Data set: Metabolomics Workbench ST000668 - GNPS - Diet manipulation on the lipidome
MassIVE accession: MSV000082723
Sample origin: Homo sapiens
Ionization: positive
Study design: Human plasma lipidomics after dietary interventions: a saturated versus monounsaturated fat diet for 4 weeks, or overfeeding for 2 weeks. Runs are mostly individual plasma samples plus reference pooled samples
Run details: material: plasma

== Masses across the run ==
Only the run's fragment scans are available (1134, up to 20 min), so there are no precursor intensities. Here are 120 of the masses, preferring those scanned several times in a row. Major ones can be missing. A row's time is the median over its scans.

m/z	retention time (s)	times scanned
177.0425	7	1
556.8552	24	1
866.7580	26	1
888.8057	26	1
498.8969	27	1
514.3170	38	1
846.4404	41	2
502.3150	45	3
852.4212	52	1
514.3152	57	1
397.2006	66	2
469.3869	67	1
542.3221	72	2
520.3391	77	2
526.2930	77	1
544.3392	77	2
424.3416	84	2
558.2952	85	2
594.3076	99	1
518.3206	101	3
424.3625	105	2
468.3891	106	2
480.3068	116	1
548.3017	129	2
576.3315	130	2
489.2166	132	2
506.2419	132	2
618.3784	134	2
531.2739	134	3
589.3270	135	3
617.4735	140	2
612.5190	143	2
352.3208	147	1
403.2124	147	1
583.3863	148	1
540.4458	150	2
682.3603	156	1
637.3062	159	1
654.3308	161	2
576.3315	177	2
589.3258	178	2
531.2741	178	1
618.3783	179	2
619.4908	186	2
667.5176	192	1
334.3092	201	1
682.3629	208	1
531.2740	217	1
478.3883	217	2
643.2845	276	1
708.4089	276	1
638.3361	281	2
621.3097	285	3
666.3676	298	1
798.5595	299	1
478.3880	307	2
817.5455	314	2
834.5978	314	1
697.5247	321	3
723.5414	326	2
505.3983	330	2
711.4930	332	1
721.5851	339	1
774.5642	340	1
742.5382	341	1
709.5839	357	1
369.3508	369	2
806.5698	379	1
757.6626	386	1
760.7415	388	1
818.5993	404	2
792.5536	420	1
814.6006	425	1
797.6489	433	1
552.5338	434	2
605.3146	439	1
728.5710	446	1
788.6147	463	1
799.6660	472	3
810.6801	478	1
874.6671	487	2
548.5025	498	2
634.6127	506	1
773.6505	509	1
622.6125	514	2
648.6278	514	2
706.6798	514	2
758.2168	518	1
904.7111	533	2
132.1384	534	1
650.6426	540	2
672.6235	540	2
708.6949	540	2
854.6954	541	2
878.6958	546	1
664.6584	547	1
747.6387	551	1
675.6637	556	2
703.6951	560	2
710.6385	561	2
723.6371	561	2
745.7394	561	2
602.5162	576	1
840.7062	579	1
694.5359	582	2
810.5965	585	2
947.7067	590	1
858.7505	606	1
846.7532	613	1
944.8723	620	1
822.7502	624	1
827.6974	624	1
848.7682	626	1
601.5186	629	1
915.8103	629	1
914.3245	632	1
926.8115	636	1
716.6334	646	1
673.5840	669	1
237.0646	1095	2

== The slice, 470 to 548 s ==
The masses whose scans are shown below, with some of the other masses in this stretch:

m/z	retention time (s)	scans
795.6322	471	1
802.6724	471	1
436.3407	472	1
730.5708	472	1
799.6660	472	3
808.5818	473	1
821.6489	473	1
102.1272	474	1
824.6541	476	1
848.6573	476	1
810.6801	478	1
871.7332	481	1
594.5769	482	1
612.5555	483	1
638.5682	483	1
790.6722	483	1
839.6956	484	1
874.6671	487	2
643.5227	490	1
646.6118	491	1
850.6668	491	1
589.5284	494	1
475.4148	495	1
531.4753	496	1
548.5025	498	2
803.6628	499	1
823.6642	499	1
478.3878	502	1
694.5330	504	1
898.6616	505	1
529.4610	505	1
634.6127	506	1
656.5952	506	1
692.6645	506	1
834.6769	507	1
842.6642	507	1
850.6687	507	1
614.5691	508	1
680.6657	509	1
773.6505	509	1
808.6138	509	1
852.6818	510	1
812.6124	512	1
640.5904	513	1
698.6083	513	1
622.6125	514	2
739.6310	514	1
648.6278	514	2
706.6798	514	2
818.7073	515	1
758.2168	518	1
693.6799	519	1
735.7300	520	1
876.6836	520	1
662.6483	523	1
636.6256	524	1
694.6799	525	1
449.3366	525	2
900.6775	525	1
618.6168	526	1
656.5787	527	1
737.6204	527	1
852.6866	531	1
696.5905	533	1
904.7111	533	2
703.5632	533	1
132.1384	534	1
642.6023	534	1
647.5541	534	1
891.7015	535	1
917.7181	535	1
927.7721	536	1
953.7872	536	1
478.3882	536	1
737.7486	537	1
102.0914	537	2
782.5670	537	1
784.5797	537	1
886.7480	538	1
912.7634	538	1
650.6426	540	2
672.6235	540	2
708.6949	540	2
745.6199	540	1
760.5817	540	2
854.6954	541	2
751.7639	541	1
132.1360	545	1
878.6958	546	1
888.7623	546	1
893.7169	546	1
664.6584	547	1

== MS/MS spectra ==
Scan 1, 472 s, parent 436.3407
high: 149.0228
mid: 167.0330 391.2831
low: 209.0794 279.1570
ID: Ion C26H46NO4+, likely [M+NH4]+ of C26H42O4; structure open. Estimated probability 0.86. Class: Benzene and substituted derivatives. This scan alone may not settle the call.
Fragment ions: 391.2831 C24H39O4+ | 279.1570 C16H23O4+ | 209.0794 C11H13O4+ | 167.0330 C8H7O4+ | 149.0228 C8H5O3+

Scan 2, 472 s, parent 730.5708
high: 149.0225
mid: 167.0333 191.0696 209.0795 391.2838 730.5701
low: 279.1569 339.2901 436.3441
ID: Best ion formula, uncertain: C41H81NO7P+. This scan alone may not settle the call. Estimated probability 0.80.
Fragment ions: 730.5701 C41H81NO7P+ (precursor) | 391.2838 C24H39O4+ | 339.2901 C21H39O3+ | 279.1569 C16H23O4+ | 209.0795 C11H13O4+ | 191.0696 C11H11O3+ | 167.0333 C8H7O4+ | 149.0225 C8H5O3+

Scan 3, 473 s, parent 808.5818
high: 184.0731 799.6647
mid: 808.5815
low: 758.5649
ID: Best ion formula, uncertain: C44H84NNaO8P+. Much of the strong signal is not assigned to this ion.

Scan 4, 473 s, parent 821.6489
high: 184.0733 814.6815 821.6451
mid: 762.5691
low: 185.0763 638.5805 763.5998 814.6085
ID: Best ion formula, uncertain: C46H91N2NaO6P+.

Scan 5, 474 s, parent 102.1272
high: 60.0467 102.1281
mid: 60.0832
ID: Best ion formula, uncertain: C6H16N+. Much of the strong signal is not assigned to this ion.

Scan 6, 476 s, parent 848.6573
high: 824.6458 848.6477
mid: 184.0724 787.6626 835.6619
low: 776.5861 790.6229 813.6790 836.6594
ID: Best ion formula, uncertain: C50H91NO7P+.

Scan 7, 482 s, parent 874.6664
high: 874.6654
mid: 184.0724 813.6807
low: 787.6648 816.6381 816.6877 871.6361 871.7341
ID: Lipid: PC O-44:7 (C52H92NO7P, [M+H]+). Sum composition; the individual chains are not resolved.
Fragment ions: 874.6654 C52H93NO7P+ (precursor) | 184.0724 C5H15NO4P+

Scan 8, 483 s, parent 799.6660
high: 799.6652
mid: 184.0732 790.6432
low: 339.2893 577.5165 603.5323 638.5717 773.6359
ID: [M+H]+ of SM 41:2;O2, C46H91N2O6P (rule-based lipid annotation).
Fragment ions: 799.6652 C46H92N2O6P+ (precursor) | 339.2893 C21H39O3+ | 184.0732 C5H15NO4P+

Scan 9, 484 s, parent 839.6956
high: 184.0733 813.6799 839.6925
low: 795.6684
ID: Likely the lipid SM 44:3;O2 (C49H95N2O6P, [M+H]+). Estimated probability 0.81.
Fragment ions: 839.6925 C49H96N2O6P+ (precursor) | 813.6799 C47H94N2O6P+ | 795.6684 C47H92N2O5P+ | 184.0733 C5H15NO4P+

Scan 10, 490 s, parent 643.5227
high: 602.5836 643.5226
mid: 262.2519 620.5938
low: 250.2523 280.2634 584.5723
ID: Best ion formula, uncertain: C39H72NaO5+. This scan alone may not settle the call. Much of the strong signal is not assigned to this ion.

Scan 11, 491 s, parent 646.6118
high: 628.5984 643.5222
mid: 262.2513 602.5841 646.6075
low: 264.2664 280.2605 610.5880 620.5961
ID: The ion is C42H80NO3+. Estimated probability 0.94.
Fragment ions: 646.6075 C42H80NO3+ (precursor) | 628.5984 C42H78NO2+ | 620.5961 C40H78NO3+ | 610.5880 C42H76NO+ | 602.5841 C40H76NO2+ | 264.2664 C18H34N+ | 262.2513 C18H32N+

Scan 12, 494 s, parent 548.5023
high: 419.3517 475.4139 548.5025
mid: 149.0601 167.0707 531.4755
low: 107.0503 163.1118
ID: The ion is C35H66NO3+. Estimated probability 1.00. Class: Fatty Acyls.
Fragment ions: 548.5025 C35H66NO3+ (precursor) | 531.4755 C35H63O3+ | 475.4139 C31H55O3+ | 419.3517 C27H47O3+ | 167.0707 C9H11O3+ | 163.1118 C11H15O+ | 149.0601 C9H9O2+

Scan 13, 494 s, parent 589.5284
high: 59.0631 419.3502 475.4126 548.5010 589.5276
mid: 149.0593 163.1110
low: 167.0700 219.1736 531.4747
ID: The ion is C37H69N2O3+. This ion alone may not settle the call. Estimated probability 0.93.
Fragment ions: 589.5276 C37H69N2O3+ (precursor) | 548.5010 C35H66NO3+ | 531.4747 C35H63O3+ | 475.4126 C31H55O3+ | 419.3502 C27H47O3+ | 219.1736 C15H23O+ | 167.0700 C9H11O3+ | 163.1110 C11H15O+ | 149.0593 C9H9O2+

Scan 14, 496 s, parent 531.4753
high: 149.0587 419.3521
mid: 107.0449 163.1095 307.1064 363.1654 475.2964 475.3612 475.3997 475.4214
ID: Likely Irganox 1076, CCCCCCCCCCCCCCCCCCOC(=O)CCc1cc(C(C)(C)C)c(O)c(C(C)(C)C)c1 or a close isomer (C35H62O3, [M+H]+). Estimated probability 0.71. Class: Fatty Acyls.
Fragment ions: 419.3521 C27H47O3+ | 149.0587 C9H9O2+
Chance of each structure for C35H62O3 [M+H]+: Irganox 1076, CCCCCCCCCCCCCCCCCCOC(=O)CCc1cc(C(C)(C)C)c(O)c(C(C)(C)C)c1, p=44% | octadecyl 3-(2,3-ditert-butyl-4-hydroxyphenyl)propanoate, CCCCCCCCCCCCCCCCCCOC(=O)CCc1ccc(O)c(C(C)(C)C)c1C(C)(C)C, p=8% | octadecyl 3-(2,6-ditert-butyl-4-hydroxyphenyl)propanoate, CCCCCCCCCCCCCCCCCCOC(=O)CCc1c(C(C)(C)C)cc(O)cc1C(C)(C)C, p=7% | something else, p=41%

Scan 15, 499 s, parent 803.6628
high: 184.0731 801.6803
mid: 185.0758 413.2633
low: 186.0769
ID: Best ion formula, uncertain: C45H92N2O7P+.

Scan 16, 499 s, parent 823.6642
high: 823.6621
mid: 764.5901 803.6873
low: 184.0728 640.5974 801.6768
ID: Ion C46H93N2NaO6P+, likely [M+Na]+ of C46H93N2O6P; structure open. Estimated probability 0.97. Class: Sphingolipids.
Fragment ions: 823.6621 C46H93N2NaO6P+ (precursor) | 764.5901 C43H84NNaO6P+

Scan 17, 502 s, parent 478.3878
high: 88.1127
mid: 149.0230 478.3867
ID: Best ion formula, uncertain: C29H52NO4+. Estimated probability 0.75. Class: Steroids and steroid derivatives.
Fragment ions: 478.3867 C29H52NO4+ (precursor) | 149.0230 C8H5O3+ | 88.1127 C5H14N+

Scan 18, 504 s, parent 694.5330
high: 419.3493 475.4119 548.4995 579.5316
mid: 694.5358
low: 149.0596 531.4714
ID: The ion is C37H77NO8P+. Estimated probability 0.90. Class: Glycerophospholipids. This scan alone may not settle the call.
Fragment ions: 694.5358 C37H77NO8P+ (precursor) | 548.4995 C35H66NO3+ | 149.0596 C9H9O2+

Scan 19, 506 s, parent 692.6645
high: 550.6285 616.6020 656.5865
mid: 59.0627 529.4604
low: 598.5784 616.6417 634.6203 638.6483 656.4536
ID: Reads as inorganic or metal-containing ion. Estimated probability 0.65.

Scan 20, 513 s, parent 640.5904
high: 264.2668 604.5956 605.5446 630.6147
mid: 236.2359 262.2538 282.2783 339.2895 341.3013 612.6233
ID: Best ion formula, uncertain: C39H78NO5+. This scan alone may not settle the call.

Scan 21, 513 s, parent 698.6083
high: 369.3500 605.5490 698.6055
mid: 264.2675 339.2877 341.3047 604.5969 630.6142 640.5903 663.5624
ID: The ion is C45H80NO4+. Estimated probability 0.95. Class: Steroids and steroid derivatives.
Fragment ions: 698.6055 C45H80NO4+ (precursor) | 605.5490 C39H73O4+ | 369.3500 C27H45+ | 341.3047 C21H41O3+ | 339.2877 C21H39O3+ | 264.2675 C18H34N+

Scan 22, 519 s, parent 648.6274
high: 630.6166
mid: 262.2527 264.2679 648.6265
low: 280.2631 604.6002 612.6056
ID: The ion is C42H82NO3+. Estimated probability 1.00. Class: Sphingolipids.
Fragment ions: 648.6265 C42H82NO3+ (precursor) | 630.6166 C42H80NO2+ | 612.6056 C42H78NO+ | 604.6002 C40H78NO2+ | 280.2631 C18H34NO+ | 264.2679 C18H34N+ | 262.2527 C18H32N+

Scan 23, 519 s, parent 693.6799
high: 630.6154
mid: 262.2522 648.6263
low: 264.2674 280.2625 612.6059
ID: Reads as inorganic or metal-containing ion. Estimated probability 0.80.

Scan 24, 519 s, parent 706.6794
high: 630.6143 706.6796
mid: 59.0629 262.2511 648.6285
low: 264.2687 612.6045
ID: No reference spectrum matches. Formula candidates: C44H88N3O3+, score 0.48.

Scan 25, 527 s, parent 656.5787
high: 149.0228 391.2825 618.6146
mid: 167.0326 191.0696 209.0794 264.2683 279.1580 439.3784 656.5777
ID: The ion is C39H78NO6+. Estimated probability 0.93. Class: Glycerolipids.
Fragment ions: 656.5777 C39H78NO6+ (precursor) | 439.3784 C27H51O4+ | 279.1580 C16H23O4+ | 264.2683 C18H34N+ | 209.0794 C11H13O4+ | 191.0696 C11H11O3+ | 167.0326 C8H7O4+ | 149.0228 C8H5O3+

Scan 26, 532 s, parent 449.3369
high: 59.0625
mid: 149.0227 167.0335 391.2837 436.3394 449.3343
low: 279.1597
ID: Best ion formula, uncertain: C29H46NaO2+. Possibly formed in the source. Much of the strong signal is not assigned to this ion.

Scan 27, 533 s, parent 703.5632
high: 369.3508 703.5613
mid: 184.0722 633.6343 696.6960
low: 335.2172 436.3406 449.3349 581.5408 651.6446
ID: Ion C45H76NaO4+, likely [M+Na]+ of C45H76O4; structure open. Estimated probability 0.83. Class: Steroids and steroid derivatives. This ion alone may not settle the call.
Fragment ions: 703.5613 C45H76NaO4+ (precursor) | 369.3508 C27H45+ | 335.2172 C18H32NaO4+

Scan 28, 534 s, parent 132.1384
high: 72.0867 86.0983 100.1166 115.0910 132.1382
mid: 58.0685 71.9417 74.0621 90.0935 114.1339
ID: Best ion formula, uncertain: C7H18NO+. The call may need more than this one scan. Much of the strong signal is not assigned to this ion.

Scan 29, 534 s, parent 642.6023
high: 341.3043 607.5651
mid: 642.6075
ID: Best ion formula, uncertain: C39H80NO5+.
Fragment ions: 642.6075 C39H80NO5+ (precursor) | 607.5651 C39H75O4+ | 341.3043 C21H41O3+

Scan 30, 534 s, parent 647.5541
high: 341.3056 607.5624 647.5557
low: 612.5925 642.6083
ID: Best ion formula, uncertain: C39H76NaO5+.
Fragment ions: 647.5557 C39H76NaO5+ (precursor) | 341.3056 C21H41O3+

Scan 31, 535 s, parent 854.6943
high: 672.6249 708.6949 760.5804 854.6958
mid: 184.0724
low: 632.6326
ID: Best ion formula, uncertain: C50H97NO7P+. This scan alone may not settle the call. Estimated probability 0.71.
Fragment ions: 854.6958 C50H97NO7P+ (precursor) | 672.6249 C44H82NO3+ | 632.6326 C42H82NO2+ | 184.0724 C5H15NO4P+

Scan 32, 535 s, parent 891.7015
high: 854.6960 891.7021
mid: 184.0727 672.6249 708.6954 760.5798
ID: Best ion formula, uncertain: C55H96NaO7+. This ion alone may not settle the call.

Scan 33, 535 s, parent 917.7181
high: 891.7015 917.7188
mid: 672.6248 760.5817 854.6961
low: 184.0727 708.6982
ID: Best ion formula, uncertain: C57H98NaO7+.

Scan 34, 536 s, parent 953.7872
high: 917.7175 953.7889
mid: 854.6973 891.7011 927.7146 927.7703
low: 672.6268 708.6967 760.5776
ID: Best ion formula, uncertain: C59H105N2O7+. This ion alone may not settle the call. Much of the strong signal is not assigned to this ion.

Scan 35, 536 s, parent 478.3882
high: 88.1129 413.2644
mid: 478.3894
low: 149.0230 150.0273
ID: Best ion formula, uncertain: C29H52NO4+. This scan alone may not settle the call.

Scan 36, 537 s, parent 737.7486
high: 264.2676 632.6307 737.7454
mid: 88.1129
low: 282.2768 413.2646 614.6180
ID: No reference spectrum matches. Formula candidates: C47H97N2O3+, score 0.15.

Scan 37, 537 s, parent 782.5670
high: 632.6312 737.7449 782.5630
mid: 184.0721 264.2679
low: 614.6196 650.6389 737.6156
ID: Best ion formula, uncertain: C44H81NO8P+. This scan alone may not settle the call. Much of the strong signal is not assigned to this ion.

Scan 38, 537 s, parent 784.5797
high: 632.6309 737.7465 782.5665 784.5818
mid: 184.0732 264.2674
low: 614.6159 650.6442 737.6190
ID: Best ion formula, uncertain: C44H83NO8P+. This scan alone may not settle the call.

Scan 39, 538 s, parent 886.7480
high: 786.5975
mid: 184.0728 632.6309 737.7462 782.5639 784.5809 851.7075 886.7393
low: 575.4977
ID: Best ion formula, uncertain: C55H100NO7+. This scan alone may not settle the call. Much of the strong signal is not assigned to this ion.

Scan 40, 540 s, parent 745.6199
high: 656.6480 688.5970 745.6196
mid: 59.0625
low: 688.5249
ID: Best ion formula, uncertain: C42H86N2O6P+.

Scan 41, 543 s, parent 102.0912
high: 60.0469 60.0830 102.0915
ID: Best ion formula, uncertain: C5H12NO+.

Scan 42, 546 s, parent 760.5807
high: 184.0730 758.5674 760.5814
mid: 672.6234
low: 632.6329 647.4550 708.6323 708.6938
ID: Best ion formula, uncertain: C42H83NO8P+.

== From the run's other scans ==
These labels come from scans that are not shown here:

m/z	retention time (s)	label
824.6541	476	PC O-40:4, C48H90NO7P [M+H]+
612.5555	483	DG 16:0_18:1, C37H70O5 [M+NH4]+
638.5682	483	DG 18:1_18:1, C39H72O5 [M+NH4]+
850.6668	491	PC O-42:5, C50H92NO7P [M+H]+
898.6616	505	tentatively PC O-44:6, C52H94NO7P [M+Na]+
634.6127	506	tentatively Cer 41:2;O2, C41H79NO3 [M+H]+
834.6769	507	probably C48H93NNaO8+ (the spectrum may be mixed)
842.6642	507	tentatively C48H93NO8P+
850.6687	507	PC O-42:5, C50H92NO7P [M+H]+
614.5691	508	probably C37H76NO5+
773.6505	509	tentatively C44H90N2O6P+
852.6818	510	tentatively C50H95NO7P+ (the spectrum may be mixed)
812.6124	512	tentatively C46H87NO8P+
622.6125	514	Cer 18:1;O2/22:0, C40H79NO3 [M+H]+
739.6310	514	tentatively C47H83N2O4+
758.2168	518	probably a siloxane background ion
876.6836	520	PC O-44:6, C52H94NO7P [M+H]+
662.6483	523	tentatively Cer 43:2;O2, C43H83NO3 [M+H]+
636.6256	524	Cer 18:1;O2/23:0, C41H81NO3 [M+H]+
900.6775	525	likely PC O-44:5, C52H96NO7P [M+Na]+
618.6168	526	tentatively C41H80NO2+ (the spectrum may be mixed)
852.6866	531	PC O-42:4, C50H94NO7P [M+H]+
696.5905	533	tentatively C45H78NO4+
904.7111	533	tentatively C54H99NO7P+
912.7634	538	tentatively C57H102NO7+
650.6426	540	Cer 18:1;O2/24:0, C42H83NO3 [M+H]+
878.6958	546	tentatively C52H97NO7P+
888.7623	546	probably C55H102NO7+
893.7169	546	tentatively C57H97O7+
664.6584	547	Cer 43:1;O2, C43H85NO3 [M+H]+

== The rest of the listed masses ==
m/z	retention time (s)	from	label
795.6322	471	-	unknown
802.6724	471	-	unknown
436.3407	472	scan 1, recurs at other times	probably C26H42O4 [M+NH4]+ (perhaps background, or a peak's tail)
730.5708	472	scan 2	tentatively C41H81NO7P+
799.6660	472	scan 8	SM 41:2;O2, C46H91N2O6P [M+H]+
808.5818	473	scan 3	tentatively C44H84NNaO8P+ (the spectrum may be mixed)
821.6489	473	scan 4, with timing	probably [M+Na]+ of the molecule that gives 799.6660 (SM 41:2;O2)
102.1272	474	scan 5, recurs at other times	tentatively C6H16N+ (the spectrum may be mixed) (perhaps background, or a peak's tail)
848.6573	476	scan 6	tentatively C50H91NO7P+
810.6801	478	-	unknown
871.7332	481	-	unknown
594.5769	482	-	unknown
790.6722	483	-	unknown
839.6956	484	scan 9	likely SM 44:3;O2, C49H95N2O6P [M+H]+
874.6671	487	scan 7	PC O-44:7, C52H92NO7P [M+H]+
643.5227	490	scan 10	tentatively C39H72NaO5+ (the spectrum may be mixed)
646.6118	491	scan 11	C42H80NO3+
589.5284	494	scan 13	probably C37H69N2O3+
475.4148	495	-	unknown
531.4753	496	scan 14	likely Irganox 1076 or an isomer, C35H62O3 [M+H]+, usually a lab contaminant
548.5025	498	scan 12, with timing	probably [M+NH4]+ of the molecule that gives 531.4753 (likely Irganox 1076 or an isomer), usually a lab contaminant
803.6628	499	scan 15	tentatively C45H92N2O7P+
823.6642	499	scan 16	probably C46H93N2O6P [M+Na]+
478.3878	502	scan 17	tentatively C29H52NO4+
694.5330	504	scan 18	probably C37H77NO8P+
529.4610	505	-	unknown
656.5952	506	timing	probably [M+Na]+ of the molecule that gives 634.6127 (tentatively Cer 41:2;O2)
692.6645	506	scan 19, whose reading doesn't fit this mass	unknown
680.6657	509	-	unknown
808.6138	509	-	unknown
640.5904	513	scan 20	tentatively C39H78NO5+
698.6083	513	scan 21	C45H80NO4+
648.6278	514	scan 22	C42H82NO3+
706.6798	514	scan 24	unknown
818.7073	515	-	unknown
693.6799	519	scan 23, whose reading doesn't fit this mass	unknown
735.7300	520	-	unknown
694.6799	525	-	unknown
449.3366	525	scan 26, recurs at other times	tentatively C29H46NaO2+ (the spectrum may be mixed) (perhaps background, or a peak's tail)
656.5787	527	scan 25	C39H78NO6+
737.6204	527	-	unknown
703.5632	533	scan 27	probably C45H76O4 [M+Na]+
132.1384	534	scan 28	tentatively C7H18NO+ (the spectrum may be mixed)
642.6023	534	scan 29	tentatively C39H80NO5+
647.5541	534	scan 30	tentatively C39H76NaO5+
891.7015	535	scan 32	tentatively C55H96NaO7+
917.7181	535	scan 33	tentatively C57H98NaO7+
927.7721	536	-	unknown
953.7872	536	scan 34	tentatively C59H105N2O7+ (the spectrum may be mixed)
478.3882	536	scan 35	tentatively C29H52NO4+
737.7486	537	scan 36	unknown
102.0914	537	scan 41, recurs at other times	tentatively C5H12NO+ (perhaps background, or a peak's tail)
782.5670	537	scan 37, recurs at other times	tentatively C44H81NO8P+ (the spectrum may be mixed) (perhaps background, or a peak's tail)
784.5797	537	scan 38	tentatively C44H83NO8P+
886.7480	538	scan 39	tentatively C55H100NO7+ (the spectrum may be mixed)
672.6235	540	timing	probably [M+Na]+ of the molecule that gives 650.6426 (Cer 18:1;O2/24:0)
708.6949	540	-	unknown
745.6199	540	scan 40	tentatively C42H86N2O6P+
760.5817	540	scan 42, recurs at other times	tentatively C42H83NO8P+ (perhaps background, or a peak's tail)
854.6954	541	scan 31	tentatively C50H97NO7P+
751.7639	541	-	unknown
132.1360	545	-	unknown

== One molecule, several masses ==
- At 472 s, 2 masses probably come from one molecule, SM 41:2;O2 (C46H91N2O6P): 799.6660 [M+H]+ and 821.6489 [M+Na]+.
- At 496 s, 2 masses probably come from one molecule, likely Irganox 1076 or an isomer (C35H62O3), usually a lab contaminant: 531.4753 [M+H]+ and 548.5025 [M+NH4]+.
- At 506 s, 2 masses probably come from one molecule, tentatively Cer 41:2;O2 (C41H79NO3): 634.6127 [M+H]+ and 656.5952 [M+Na]+.
- At 540 s, 2 masses probably come from one molecule, Cer 18:1;O2/24:0 (C42H83NO3): 650.6426 [M+H]+ and 672.6235 [M+Na]+.